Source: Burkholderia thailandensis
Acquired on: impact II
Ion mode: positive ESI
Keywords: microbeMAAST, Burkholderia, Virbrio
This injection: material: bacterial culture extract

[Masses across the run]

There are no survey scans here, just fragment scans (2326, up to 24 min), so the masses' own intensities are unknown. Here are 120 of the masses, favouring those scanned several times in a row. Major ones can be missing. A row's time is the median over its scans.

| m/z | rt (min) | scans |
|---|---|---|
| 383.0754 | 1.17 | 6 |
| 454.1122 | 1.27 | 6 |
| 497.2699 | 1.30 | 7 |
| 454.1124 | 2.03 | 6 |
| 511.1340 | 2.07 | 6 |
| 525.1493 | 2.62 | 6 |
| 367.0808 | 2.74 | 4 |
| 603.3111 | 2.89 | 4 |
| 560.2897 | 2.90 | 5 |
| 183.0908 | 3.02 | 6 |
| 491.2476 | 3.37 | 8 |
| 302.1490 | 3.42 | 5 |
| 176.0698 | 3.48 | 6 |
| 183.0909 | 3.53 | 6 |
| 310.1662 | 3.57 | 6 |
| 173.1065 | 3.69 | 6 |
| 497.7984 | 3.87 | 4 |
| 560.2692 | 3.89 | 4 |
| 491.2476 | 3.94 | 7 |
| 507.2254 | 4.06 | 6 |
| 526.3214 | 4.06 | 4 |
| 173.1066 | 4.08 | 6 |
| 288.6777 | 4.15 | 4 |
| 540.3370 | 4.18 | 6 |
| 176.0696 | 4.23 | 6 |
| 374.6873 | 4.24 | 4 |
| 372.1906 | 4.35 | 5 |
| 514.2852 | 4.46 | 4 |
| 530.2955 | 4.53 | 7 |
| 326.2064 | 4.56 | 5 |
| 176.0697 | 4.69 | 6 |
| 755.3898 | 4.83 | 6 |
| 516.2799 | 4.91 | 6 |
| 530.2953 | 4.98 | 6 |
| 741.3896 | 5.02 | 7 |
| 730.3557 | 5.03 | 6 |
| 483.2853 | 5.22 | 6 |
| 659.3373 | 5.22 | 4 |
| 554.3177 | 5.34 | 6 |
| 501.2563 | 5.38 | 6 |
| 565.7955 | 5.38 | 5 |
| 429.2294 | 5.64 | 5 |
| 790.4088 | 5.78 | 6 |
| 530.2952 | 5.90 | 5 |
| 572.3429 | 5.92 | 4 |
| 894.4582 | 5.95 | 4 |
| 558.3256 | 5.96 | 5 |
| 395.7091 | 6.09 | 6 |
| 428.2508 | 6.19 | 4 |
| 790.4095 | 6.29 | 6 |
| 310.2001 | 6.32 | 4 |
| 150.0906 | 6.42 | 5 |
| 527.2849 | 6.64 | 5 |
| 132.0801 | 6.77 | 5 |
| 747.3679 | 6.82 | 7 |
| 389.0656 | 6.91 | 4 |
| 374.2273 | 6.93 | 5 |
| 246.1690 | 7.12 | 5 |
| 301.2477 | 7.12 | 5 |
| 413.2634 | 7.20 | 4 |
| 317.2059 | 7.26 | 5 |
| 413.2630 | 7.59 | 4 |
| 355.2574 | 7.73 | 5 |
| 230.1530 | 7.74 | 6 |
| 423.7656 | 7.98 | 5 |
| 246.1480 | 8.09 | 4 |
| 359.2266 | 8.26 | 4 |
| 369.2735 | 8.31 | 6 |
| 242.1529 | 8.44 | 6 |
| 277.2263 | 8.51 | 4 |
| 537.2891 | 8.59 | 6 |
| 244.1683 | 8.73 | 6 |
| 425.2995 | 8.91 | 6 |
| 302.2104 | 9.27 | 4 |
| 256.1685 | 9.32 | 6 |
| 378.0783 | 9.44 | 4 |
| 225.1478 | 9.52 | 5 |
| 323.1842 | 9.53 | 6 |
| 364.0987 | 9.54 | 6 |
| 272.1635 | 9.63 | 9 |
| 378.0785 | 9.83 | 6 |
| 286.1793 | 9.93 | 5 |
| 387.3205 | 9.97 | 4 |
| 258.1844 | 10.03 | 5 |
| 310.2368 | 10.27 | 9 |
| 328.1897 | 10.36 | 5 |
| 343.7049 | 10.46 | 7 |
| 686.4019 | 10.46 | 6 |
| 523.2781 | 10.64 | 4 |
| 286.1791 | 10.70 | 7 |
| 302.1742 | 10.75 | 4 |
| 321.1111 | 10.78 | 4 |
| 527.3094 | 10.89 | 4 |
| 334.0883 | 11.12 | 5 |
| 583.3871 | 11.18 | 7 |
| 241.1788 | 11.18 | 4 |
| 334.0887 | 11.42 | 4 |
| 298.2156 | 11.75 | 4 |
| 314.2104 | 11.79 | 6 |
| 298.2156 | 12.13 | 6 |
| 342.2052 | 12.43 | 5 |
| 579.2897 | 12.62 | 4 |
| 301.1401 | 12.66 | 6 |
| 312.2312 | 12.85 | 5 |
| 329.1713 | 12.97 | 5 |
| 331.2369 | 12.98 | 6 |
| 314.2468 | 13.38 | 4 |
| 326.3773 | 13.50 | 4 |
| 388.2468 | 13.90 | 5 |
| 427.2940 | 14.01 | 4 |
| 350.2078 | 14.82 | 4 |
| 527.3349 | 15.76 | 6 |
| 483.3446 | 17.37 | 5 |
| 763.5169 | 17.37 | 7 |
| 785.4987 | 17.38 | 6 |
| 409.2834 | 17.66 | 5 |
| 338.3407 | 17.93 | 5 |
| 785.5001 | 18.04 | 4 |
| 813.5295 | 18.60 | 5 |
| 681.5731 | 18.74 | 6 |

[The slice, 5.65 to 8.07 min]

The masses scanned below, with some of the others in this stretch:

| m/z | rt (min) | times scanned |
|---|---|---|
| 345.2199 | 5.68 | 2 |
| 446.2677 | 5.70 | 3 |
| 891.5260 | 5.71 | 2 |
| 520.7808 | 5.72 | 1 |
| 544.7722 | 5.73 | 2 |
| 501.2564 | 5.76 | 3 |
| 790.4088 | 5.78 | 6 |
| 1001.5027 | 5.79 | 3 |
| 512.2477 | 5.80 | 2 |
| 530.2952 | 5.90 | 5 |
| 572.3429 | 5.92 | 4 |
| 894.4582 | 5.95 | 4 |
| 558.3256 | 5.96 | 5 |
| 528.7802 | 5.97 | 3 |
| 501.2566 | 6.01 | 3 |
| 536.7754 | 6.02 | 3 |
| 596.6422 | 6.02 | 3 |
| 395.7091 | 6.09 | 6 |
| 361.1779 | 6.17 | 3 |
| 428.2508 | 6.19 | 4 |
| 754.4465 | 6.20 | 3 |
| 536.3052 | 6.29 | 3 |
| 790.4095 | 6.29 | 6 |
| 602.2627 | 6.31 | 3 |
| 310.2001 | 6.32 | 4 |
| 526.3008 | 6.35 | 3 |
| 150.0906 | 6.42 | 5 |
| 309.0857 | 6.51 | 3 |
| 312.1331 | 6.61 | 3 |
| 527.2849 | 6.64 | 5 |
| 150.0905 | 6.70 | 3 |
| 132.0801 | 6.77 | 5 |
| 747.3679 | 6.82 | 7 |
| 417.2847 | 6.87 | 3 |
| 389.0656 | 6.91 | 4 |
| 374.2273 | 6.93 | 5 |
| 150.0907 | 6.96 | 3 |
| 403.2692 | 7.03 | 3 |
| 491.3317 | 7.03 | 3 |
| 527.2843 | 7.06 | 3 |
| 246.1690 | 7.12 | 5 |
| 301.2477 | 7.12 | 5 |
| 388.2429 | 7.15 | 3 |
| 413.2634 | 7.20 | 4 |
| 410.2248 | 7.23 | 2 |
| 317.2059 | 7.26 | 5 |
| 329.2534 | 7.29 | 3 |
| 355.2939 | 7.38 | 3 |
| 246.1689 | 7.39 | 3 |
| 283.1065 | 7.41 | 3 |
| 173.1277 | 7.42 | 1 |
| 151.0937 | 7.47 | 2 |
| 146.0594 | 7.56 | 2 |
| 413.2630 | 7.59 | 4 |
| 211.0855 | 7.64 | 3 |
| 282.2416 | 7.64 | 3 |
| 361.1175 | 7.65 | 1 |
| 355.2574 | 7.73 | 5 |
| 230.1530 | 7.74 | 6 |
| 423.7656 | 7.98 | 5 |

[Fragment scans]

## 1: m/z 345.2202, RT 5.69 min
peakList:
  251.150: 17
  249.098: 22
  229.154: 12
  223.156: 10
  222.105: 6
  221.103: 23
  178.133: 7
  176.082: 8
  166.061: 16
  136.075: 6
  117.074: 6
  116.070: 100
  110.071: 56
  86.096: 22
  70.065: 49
By mass alone: 136.075 C8H10NO+, 116.070 C5H10NO2+, 110.071 C5H8N3+, 86.096 C5H12N+, 70.065 C4H8N+. Commonly read as 110.071 (histidine immonium), 86.096 (leucine or isoleucine immonium), 70.065 (proline immonium), though other structures fit.

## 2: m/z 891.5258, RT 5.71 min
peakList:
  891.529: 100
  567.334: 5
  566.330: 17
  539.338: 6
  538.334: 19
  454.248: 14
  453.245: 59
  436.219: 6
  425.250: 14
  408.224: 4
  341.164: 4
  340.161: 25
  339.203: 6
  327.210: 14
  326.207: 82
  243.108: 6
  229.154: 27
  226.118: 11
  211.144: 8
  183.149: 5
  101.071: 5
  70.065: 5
[M+H]+ of C42H70N10O11; a weak lead is CCC(C)C(NC(=O)C(CC(N)=O)NC(=O)C(CCC(N)=O)NC(=O)C1CCCN1C(=O)C(N)CC(C)C)C(=O)N1CCCC1C(=O)N1CCCC1C(=O)NC(CC(C)C)C(=O)O or something close to it. (p = 0.52).
Peak formulas, by exact mass:
m/z 70.065 C4H8N+
m/z 101.071 C4H9N2O+
m/z 183.149 C10H19N2O+
m/z 211.144 C11H19N2O2+
m/z 226.118 C10H16N3O3+
m/z 229.154 C11H21N2O3+
m/z 243.108 C9H15N4O4+
m/z 326.207 C16H28N3O4+
m/z 891.529 C42H71N10O11+ (precursor)
Structure candidates for C42H70N10O11 [M+H]+, most likely first:
14% CCC(C)C(NC(=O)C(CC(N)=O)NC(=O)C(CCC(N)=O)NC(=O)C1CCCN1C(=O)C(N)CC(C)C)C(=O)N1CCCC1C(=O)N1CCCC1C(=O)NC(CC(C)C)C(=O)O
86% not listed

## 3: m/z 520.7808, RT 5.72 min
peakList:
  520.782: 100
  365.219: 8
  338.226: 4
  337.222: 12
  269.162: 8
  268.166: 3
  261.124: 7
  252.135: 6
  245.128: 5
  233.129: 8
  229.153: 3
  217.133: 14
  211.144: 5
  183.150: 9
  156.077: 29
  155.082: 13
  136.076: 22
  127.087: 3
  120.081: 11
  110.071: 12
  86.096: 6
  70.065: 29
By mass alone: 155.082 C7H11N2O2+, 136.076 C8H10NO+, 127.087 C6H11N2O+, 120.081 C8H10N+, 110.071 C5H8N3+, 86.096 C5H12N+, 70.065 C4H8N+. Commonly read as 136.076 (tyrosine immonium), 120.081 (phenylalanine immonium), 110.071 (histidine immonium), though other structures fit.

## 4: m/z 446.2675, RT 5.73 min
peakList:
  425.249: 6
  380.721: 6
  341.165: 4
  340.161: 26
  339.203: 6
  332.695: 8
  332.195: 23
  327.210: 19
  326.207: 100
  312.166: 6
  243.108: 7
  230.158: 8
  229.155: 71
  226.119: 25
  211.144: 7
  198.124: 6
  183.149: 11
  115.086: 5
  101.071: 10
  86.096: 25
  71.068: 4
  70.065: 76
By mass alone: 115.086 C5H11N2O+, 101.071 C4H9N2O+, 86.096 C5H12N+, 70.065 C4H8N+. Commonly read as 86.096 (leucine or isoleucine immonium), 70.065 (proline immonium), though other structures fit.

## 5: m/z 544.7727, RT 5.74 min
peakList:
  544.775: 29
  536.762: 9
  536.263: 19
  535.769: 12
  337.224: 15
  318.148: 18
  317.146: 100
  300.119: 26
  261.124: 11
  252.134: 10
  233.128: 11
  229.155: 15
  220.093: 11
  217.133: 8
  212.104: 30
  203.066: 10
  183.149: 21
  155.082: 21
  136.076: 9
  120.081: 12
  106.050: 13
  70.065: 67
By mass alone: 155.082 C7H11N2O2+, 120.081 C8H10N+, 106.050 C3H8NO3+, 70.065 C4H8N+. Commonly read as 70.065 (proline immonium), though other structures fit.

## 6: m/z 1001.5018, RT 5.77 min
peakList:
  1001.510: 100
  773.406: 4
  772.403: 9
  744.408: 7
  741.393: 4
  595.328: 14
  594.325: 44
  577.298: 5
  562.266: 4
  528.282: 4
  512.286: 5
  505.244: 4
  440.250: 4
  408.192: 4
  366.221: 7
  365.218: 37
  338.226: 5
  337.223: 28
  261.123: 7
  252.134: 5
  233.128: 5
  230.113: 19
[M+H]+ of C50H68N10O12; a weak lead is CCC(C)C(NC(=O)C1CCCN1C(=O)CNC(=O)C1CCCN1C(=O)C(Cc1ccccc1)NC(=O)C1CCCN1C(=O)C(N)Cc1ccc(O)cc1)C(=O)N1CCCC1C(=O)NC(CC(N)=O)C(=O)O or something close to it. (p = 0.51). Likely class: Carboxylic acids and derivatives.
Peak formulas, by exact mass:
m/z 230.113 C9H16N3O4+
m/z 233.128 C13H17N2O2+
m/z 252.134 C12H18N3O3+
m/z 261.123 C14H17N2O3+
m/z 337.223 C17H29N4O3+
m/z 1001.510 C50H69N10O12+ (precursor)
Structure candidates for C50H68N10O12 [M+H]+, most likely first:
38% CCC(C)C(NC(=O)C1CCCN1C(=O)CNC(=O)C1CCCN1C(=O)C(Cc1ccccc1)NC(=O)C1CCCN1C(=O)C(N)Cc1ccc(O)cc1)C(=O)N1CCCC1C(=O)NC(CC(N)=O)C(=O)O
62% not listed

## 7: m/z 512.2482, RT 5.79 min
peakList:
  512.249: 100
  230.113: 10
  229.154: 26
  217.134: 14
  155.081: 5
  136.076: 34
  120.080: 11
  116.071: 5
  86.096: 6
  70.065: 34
By mass alone: 155.081 C7H11N2O2+, 136.076 C8H10NO+, 120.080 C8H10N+, 116.071 C5H10NO2+, 86.096 C5H12N+, 70.065 C4H8N+. Commonly read as 136.076 (tyrosine immonium), 120.080 (phenylalanine immonium), 86.096 (leucine or isoleucine immonium), though other structures fit. Formula candidates: C26H34N5O6+, score 0.26.

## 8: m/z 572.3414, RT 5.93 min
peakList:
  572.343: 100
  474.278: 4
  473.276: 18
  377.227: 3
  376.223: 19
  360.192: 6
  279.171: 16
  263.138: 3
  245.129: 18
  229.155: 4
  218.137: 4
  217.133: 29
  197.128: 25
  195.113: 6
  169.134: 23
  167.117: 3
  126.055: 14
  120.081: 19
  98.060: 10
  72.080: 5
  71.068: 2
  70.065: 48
[M+H]+ of C30H45N5O6; a weak lead is CC(C)CC(NC(=O)C(Cc1ccccc1)NC(=O)C1CCCN1C(=O)C1CCCN1C(=O)C(N)C(C)C)C(=O)O or something close to it. (p = 0.62). Likely class: Polypeptides.
Peak formulas, by exact mass:
m/z 70.065 C4H8N+
m/z 72.080 C4H10N+
m/z 98.060 C5H8NO+
m/z 120.081 C8H10N+
m/z 126.055 C6H8NO2+
m/z 167.117 C9H15N2O+
m/z 169.134 C9H17N2O+
m/z 195.113 C10H15N2O2+
m/z 197.128 C10H17N2O2+
m/z 217.133 C13H17N2O+
m/z 229.155 C11H21N2O3+
m/z 245.129 C14H17N2O2+
m/z 263.138 C14H19N2O3+
m/z 279.171 C15H23N2O3+
m/z 360.192 C19H26N3O4+
m/z 376.223 C20H30N3O4+
m/z 473.276 C25H37N4O5+ loss of C5H9NO
m/z 572.343 C30H46N5O6+ (precursor)

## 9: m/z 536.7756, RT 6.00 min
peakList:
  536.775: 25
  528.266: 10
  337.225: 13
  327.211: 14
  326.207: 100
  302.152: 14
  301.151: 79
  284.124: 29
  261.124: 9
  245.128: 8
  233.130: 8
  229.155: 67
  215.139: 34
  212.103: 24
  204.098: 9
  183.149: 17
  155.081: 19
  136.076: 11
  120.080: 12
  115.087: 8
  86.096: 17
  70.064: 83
By mass alone: 136.076 C8H10NO+, 115.087 C5H11N2O+, 86.096 C5H12N+. Commonly read as 86.096 (leucine or isoleucine immonium), though other structures fit.

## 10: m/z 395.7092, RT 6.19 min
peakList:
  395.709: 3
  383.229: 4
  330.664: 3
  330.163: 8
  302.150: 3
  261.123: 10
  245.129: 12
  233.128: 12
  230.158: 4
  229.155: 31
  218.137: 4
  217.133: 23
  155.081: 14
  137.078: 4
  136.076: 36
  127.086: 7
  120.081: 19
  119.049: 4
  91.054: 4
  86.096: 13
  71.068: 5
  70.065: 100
By mass alone: 155.081 C7H11N2O2+, 136.076 C8H10NO+, 127.086 C6H11N2O+, 120.081 C8H10N+, 86.096 C5H12N+, 70.065 C4H8N+. Commonly read as 136.076 (tyrosine immonium), 120.081 (phenylalanine immonium), 70.065 (proline immonium), though other structures fit.

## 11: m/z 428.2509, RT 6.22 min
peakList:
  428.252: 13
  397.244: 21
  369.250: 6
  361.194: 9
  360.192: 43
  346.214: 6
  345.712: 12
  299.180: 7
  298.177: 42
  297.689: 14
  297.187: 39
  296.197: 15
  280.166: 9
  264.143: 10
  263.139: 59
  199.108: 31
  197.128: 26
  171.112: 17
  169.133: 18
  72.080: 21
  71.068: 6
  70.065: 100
By mass alone: 169.133 C9H17N2O+, 70.065 C4H8N+. Commonly read as 70.065 (proline immonium), though other structures fit.

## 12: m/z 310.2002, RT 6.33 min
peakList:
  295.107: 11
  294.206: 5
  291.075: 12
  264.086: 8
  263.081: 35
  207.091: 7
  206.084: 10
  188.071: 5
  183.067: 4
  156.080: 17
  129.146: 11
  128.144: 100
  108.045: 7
Best ion formula, uncertain: C17H28NO4+. (p = 0.72).
Peak formulas, by exact mass:
m/z 108.045 C6H6NO+
m/z 128.144 C8H18N+
m/z 156.080 C11H10N+

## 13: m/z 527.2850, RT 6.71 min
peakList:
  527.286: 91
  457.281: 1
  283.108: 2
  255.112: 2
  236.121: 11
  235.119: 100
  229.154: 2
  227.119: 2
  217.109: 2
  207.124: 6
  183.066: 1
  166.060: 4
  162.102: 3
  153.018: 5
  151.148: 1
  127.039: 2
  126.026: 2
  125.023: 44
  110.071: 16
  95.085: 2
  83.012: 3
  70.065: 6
By mass alone: 125.023 C6H5O3+, 110.071 C5H8N3+, 70.065 C4H8N+. Commonly read as 110.071 (histidine immonium), though other structures fit.

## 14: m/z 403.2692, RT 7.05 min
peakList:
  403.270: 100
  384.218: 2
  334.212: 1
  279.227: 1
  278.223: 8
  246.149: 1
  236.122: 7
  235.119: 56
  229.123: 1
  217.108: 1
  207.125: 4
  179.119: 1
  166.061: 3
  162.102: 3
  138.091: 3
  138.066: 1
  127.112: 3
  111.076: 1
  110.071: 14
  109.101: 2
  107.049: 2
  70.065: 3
By mass alone: 138.091 C8H12NO+, 110.071 C5H8N3+, 70.065 C4H8N+. Commonly read as 110.071 (histidine immonium), though other structures fit. Formula candidates: C22H35N4O3+, score 0.09.

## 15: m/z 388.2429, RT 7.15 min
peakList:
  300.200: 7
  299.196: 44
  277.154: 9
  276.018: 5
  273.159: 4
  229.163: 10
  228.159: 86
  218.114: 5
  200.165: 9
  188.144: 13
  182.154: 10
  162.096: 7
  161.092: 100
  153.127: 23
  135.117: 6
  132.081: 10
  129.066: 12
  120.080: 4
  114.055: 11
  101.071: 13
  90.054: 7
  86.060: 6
C18H34N3O6+; most likely C18H33N3O6 as [M+H]+. No structure assigned. (p = 0.86).
Peak formulas, by exact mass:
m/z 86.060 C4H8NO+
m/z 90.054 C3H8NO2+
m/z 101.071 C4H9N2O+
m/z 114.055 C5H8NO2+
m/z 129.066 C5H9N2O2+
m/z 132.081 C9H10N+
m/z 135.117 C10H15+
m/z 153.127 C10H17O+
m/z 161.092 C6H13N2O3+
m/z 182.154 C11H20NO+
m/z 188.144 C13H18N+
m/z 200.165 C11H22NO2+
m/z 228.159 C12H22NO3+
m/z 277.154 C15H21N2O3+
m/z 299.196 C15H27N2O4+ loss of C3H7NO2
Structure candidates for C18H33N3O6 [M+H]+, most likely first:
19% CCCCCCCC(O)CC(=O)NCC(=O)NC(C)C(=O)NC(C)C(=O)O (in silico)
81% not listed

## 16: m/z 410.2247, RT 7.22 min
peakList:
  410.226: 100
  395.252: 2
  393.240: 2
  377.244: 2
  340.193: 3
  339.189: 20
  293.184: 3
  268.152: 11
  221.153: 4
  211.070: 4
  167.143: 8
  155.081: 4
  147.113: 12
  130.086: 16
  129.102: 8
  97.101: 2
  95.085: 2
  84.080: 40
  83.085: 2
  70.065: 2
Best ion formula, uncertain: C18H33N3NaO6+. (p = 0.58).
Peak formulas, by exact mass:
m/z 70.065 C4H8N+
m/z 83.085 C6H11+
m/z 84.080 C5H10N+
m/z 95.085 C7H11+
m/z 97.101 C7H13+
m/z 129.102 C6H13N2O+
m/z 130.086 C6H12NO2+
m/z 147.113 C6H15N2O2+
m/z 155.081 C7H11N2O2+
m/z 167.143 C11H19O+
m/z 211.070 C7H12N2NaO4+
m/z 221.153 C14H21O2+
m/z 268.152 C12H23NNaO4+
m/z 293.184 C14H26N2NaO3+
m/z 339.189 C15H28N2NaO5+ loss of C3H5NO
m/z 410.226 C18H33N3NaO6+ (precursor)

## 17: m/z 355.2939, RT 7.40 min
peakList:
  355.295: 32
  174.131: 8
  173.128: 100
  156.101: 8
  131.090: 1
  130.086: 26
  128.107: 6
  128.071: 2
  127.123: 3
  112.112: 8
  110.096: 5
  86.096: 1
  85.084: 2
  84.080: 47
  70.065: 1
The ion is C20H39N2O3+. (p = 0.95).
Peak formulas, by exact mass:
m/z 84.080 C5H10N+
m/z 110.096 C7H12N+
m/z 112.112 C7H14N+
m/z 128.107 C7H14NO+
m/z 130.086 C6H12NO2+
m/z 156.101 C8H14NO2+
m/z 173.128 C8H17N2O2+
m/z 355.295 C20H39N2O3+ (precursor)

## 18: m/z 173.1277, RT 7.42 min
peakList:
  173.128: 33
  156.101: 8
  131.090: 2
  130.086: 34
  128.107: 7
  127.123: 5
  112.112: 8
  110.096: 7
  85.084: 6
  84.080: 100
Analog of N-Methyllysine (CNCCCCC(N)C(=O)O); mass difference +12.0000, +C. That gives C8H16N2O2 ([M+H]+).
Peak formulas, by exact mass:
m/z 84.080 C5H10N+ loss of C3H7NO2
m/z 110.096 C7H12N+ loss of CH5NO2
m/z 112.112 C7H14N+ loss of CH3NO2
m/z 128.107 C7H14NO+ loss of CH3NO
m/z 130.086 C6H12NO2+ loss of C2H5N
m/z 156.101 C8H14NO2+ loss of NH3
m/z 173.128 C8H17N2O2+ (precursor)

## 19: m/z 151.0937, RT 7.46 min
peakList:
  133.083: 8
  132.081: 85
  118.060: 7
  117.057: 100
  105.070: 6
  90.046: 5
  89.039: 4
Not annotated.

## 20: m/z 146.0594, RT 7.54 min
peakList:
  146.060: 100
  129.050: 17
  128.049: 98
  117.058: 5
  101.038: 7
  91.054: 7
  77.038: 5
The ion is C9H8NO+. (p = 1.00). Likely class: Isoquinolines and derivatives.
Peak formulas, by exact mass:
m/z 77.038 C6H5+ loss of C3H3NO
m/z 91.054 C7H7+ loss of C2HNO
m/z 101.038 C8H5+ loss of CH3NO
m/z 128.049 C9H6N+ loss of H2O
m/z 146.060 C9H8NO+ (precursor)

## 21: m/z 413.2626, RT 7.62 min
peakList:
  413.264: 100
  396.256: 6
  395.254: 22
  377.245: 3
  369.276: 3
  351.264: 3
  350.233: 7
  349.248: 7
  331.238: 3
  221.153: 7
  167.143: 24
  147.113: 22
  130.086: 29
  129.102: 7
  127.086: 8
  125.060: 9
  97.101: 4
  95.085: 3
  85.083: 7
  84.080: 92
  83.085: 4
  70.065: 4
C21H37N2O6+; most likely C21H36N2O6 as [M+H]+. No structure assigned. (p = 0.97). Likely class: Carboxylic acids and derivatives.
Peak formulas, by exact mass:
m/z 70.065 C4H8N+
m/z 83.085 C6H11+
m/z 84.080 C5H10N+
m/z 97.101 C7H13+
m/z 125.060 C7H9O2+
m/z 127.086 C6H11N2O+
m/z 129.102 C6H13N2O+
m/z 130.086 C6H12NO2+
m/z 147.113 C6H15N2O2+
m/z 167.143 C11H19O+
m/z 221.153 C14H21O2+
m/z 349.248 C20H33N2O3+ loss of CH2O2 + H2O
m/z 350.233 C20H32NO4+ loss of CH5NO2
m/z 395.254 C21H35N2O5+ loss of H2O
m/z 413.264 C21H37N2O6+ (precursor)

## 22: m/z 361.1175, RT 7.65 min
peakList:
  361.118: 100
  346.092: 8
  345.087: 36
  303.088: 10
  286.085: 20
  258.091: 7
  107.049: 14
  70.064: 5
By mass alone: 107.049 C7H7O+. Formula candidates: C21H17N2O4+, score 0.22.

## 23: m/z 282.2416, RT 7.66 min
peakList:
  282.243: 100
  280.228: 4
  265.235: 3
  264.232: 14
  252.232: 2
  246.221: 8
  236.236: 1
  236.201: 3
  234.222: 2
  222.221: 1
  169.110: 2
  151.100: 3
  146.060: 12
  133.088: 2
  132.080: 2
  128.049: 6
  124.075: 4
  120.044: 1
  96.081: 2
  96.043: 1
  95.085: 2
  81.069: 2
The ion is C17H32NO2+. (p = 0.99).
Peak formulas, by exact mass:
m/z 81.069 C6H9+
m/z 95.085 C7H11+
m/z 96.043 C5H6NO+
m/z 96.081 C6H10N+
m/z 124.075 C7H10NO+
m/z 132.080 C9H10N+
m/z 151.100 C9H13NO+•
m/z 222.221 C15H28N+ loss of C2H4O2
m/z 234.222 C16H28N+ loss of CH4O2
m/z 236.201 C15H26NO+ loss of C2H6O
m/z 246.221 C17H28N+ loss of 2 H2O
m/z 252.232 C16H30NO+ loss of CH2O
m/z 264.232 C17H30NO+ loss of H2O
m/z 282.243 C17H32NO2+ (precursor)

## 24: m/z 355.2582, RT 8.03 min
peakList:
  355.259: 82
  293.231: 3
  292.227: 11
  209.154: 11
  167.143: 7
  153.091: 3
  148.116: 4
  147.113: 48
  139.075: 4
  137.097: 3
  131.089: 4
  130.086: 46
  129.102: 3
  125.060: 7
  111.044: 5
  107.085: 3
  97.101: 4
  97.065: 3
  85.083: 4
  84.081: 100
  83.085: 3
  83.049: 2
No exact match. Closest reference: FA 13:1 amide of lysine ([M+H]+ 341.2799), shifted by +13.9793 (+O -H2). Ion C19H35N2O4+, neutral C19H34N2O4. Probably CH2 oxidized to a carbonyl; the site is not known. The link is tentative.
Peak formulas, by exact mass:
m/z 83.085 C6H11+
m/z 84.081 C5H10N+
m/z 97.065 C6H9O+
m/z 97.101 C7H13+
m/z 129.102 C6H13N2O+
m/z 130.086 C6H12NO2+
m/z 147.113 C6H15N2O2+
m/z 292.227 C18H30NO2+ loss of CH5NO2
m/z 355.259 C19H35N2O4+ (precursor)

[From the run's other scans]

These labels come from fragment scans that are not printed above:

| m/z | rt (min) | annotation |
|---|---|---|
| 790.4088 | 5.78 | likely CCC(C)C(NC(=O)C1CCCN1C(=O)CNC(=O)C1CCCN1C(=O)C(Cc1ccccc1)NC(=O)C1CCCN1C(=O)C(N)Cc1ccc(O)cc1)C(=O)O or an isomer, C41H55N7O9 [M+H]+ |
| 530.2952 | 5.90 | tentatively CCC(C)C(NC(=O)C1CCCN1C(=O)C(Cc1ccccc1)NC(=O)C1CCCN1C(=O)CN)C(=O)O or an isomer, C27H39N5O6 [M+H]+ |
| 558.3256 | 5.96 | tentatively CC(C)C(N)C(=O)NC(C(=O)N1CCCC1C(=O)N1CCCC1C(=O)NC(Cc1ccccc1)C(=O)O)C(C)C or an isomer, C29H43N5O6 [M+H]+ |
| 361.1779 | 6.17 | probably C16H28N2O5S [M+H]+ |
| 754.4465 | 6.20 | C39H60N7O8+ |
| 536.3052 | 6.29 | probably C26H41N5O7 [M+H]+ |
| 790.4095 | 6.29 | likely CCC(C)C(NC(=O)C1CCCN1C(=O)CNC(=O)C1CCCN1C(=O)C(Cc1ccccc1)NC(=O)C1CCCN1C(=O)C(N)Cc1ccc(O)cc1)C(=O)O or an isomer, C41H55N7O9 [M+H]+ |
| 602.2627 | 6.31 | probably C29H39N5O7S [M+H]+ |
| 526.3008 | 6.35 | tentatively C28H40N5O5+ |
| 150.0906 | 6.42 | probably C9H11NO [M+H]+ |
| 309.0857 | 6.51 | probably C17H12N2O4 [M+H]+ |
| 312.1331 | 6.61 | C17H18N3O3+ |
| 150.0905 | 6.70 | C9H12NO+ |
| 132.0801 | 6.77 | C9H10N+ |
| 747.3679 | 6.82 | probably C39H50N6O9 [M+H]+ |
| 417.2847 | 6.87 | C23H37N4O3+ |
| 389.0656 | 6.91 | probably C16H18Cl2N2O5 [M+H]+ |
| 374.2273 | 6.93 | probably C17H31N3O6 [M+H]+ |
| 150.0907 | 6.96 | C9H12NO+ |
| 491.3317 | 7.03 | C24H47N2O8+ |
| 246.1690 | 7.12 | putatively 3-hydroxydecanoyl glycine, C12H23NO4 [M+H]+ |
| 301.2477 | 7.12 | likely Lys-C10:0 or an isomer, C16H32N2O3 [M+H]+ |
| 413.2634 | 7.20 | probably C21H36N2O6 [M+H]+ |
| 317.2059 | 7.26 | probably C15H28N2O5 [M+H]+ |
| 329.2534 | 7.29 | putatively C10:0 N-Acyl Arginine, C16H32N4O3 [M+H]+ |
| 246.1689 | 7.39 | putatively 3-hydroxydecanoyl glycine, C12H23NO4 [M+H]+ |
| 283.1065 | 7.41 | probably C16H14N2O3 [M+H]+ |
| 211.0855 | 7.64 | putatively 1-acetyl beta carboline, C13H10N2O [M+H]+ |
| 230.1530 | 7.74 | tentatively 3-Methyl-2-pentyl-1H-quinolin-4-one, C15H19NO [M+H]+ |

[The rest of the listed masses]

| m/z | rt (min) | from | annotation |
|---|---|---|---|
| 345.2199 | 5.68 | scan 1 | not assigned |
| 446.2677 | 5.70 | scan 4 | not assigned |
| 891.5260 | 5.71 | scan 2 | tentatively CCC(C)C(NC(=O)C(CC(N)=O)NC(=O)C(CCC(N)=O)NC(=O)C1CCCN1C(=O)C(N)CC(C)C)C(=O)N1CCCC1C(=O)N1CCCC1C(=O)NC(CC(C)C)C(=O)O or an isomer, C42H70N10O11 [M+H]+ |
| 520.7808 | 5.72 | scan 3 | not assigned |
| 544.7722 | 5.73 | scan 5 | not assigned |
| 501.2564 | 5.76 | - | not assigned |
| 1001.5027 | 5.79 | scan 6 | tentatively CCC(C)C(NC(=O)C1CCCN1C(=O)CNC(=O)C1CCCN1C(=O)C(Cc1ccccc1)NC(=O)C1CCCN1C(=O)C(N)Cc1ccc(O)cc1)C(=O)N1CCCC1C(=O)NC(CC(N)=O)C(=O)O or an isomer, C50H68N10O12 [M+H]+ |
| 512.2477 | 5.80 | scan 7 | not assigned |
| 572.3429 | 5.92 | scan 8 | tentatively CC(C)CC(NC(=O)C(Cc1ccccc1)NC(=O)C1CCCN1C(=O)C1CCCN1C(=O)C(N)C(C)C)C(=O)O or an isomer, C30H45N5O6 [M+H]+ |
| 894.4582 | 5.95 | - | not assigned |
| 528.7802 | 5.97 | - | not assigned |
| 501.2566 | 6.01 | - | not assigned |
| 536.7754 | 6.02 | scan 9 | not assigned |
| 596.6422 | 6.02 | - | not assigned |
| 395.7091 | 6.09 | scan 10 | not assigned |
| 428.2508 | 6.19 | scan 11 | not assigned |
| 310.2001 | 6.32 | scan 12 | tentatively C17H28NO4+ |
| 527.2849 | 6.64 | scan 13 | not assigned |
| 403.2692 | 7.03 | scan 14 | not assigned |
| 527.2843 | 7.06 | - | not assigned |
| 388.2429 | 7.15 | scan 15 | probably C18H33N3O6 [M+H]+ |
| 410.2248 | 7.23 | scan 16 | tentatively C18H33N3NaO6+ |
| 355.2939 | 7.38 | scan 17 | C20H39N2O3+ |
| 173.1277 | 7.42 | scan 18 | probably C8H16N2O2 [M+H]+ |
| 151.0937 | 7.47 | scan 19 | not assigned |
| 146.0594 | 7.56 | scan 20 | C9H8NO+ |
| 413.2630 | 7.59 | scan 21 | probably C21H36N2O6 [M+H]+ |
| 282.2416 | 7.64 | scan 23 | C17H32NO2+ |
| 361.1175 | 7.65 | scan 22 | not assigned |
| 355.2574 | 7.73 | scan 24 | probably C19H34N2O4 [M+H]+ |
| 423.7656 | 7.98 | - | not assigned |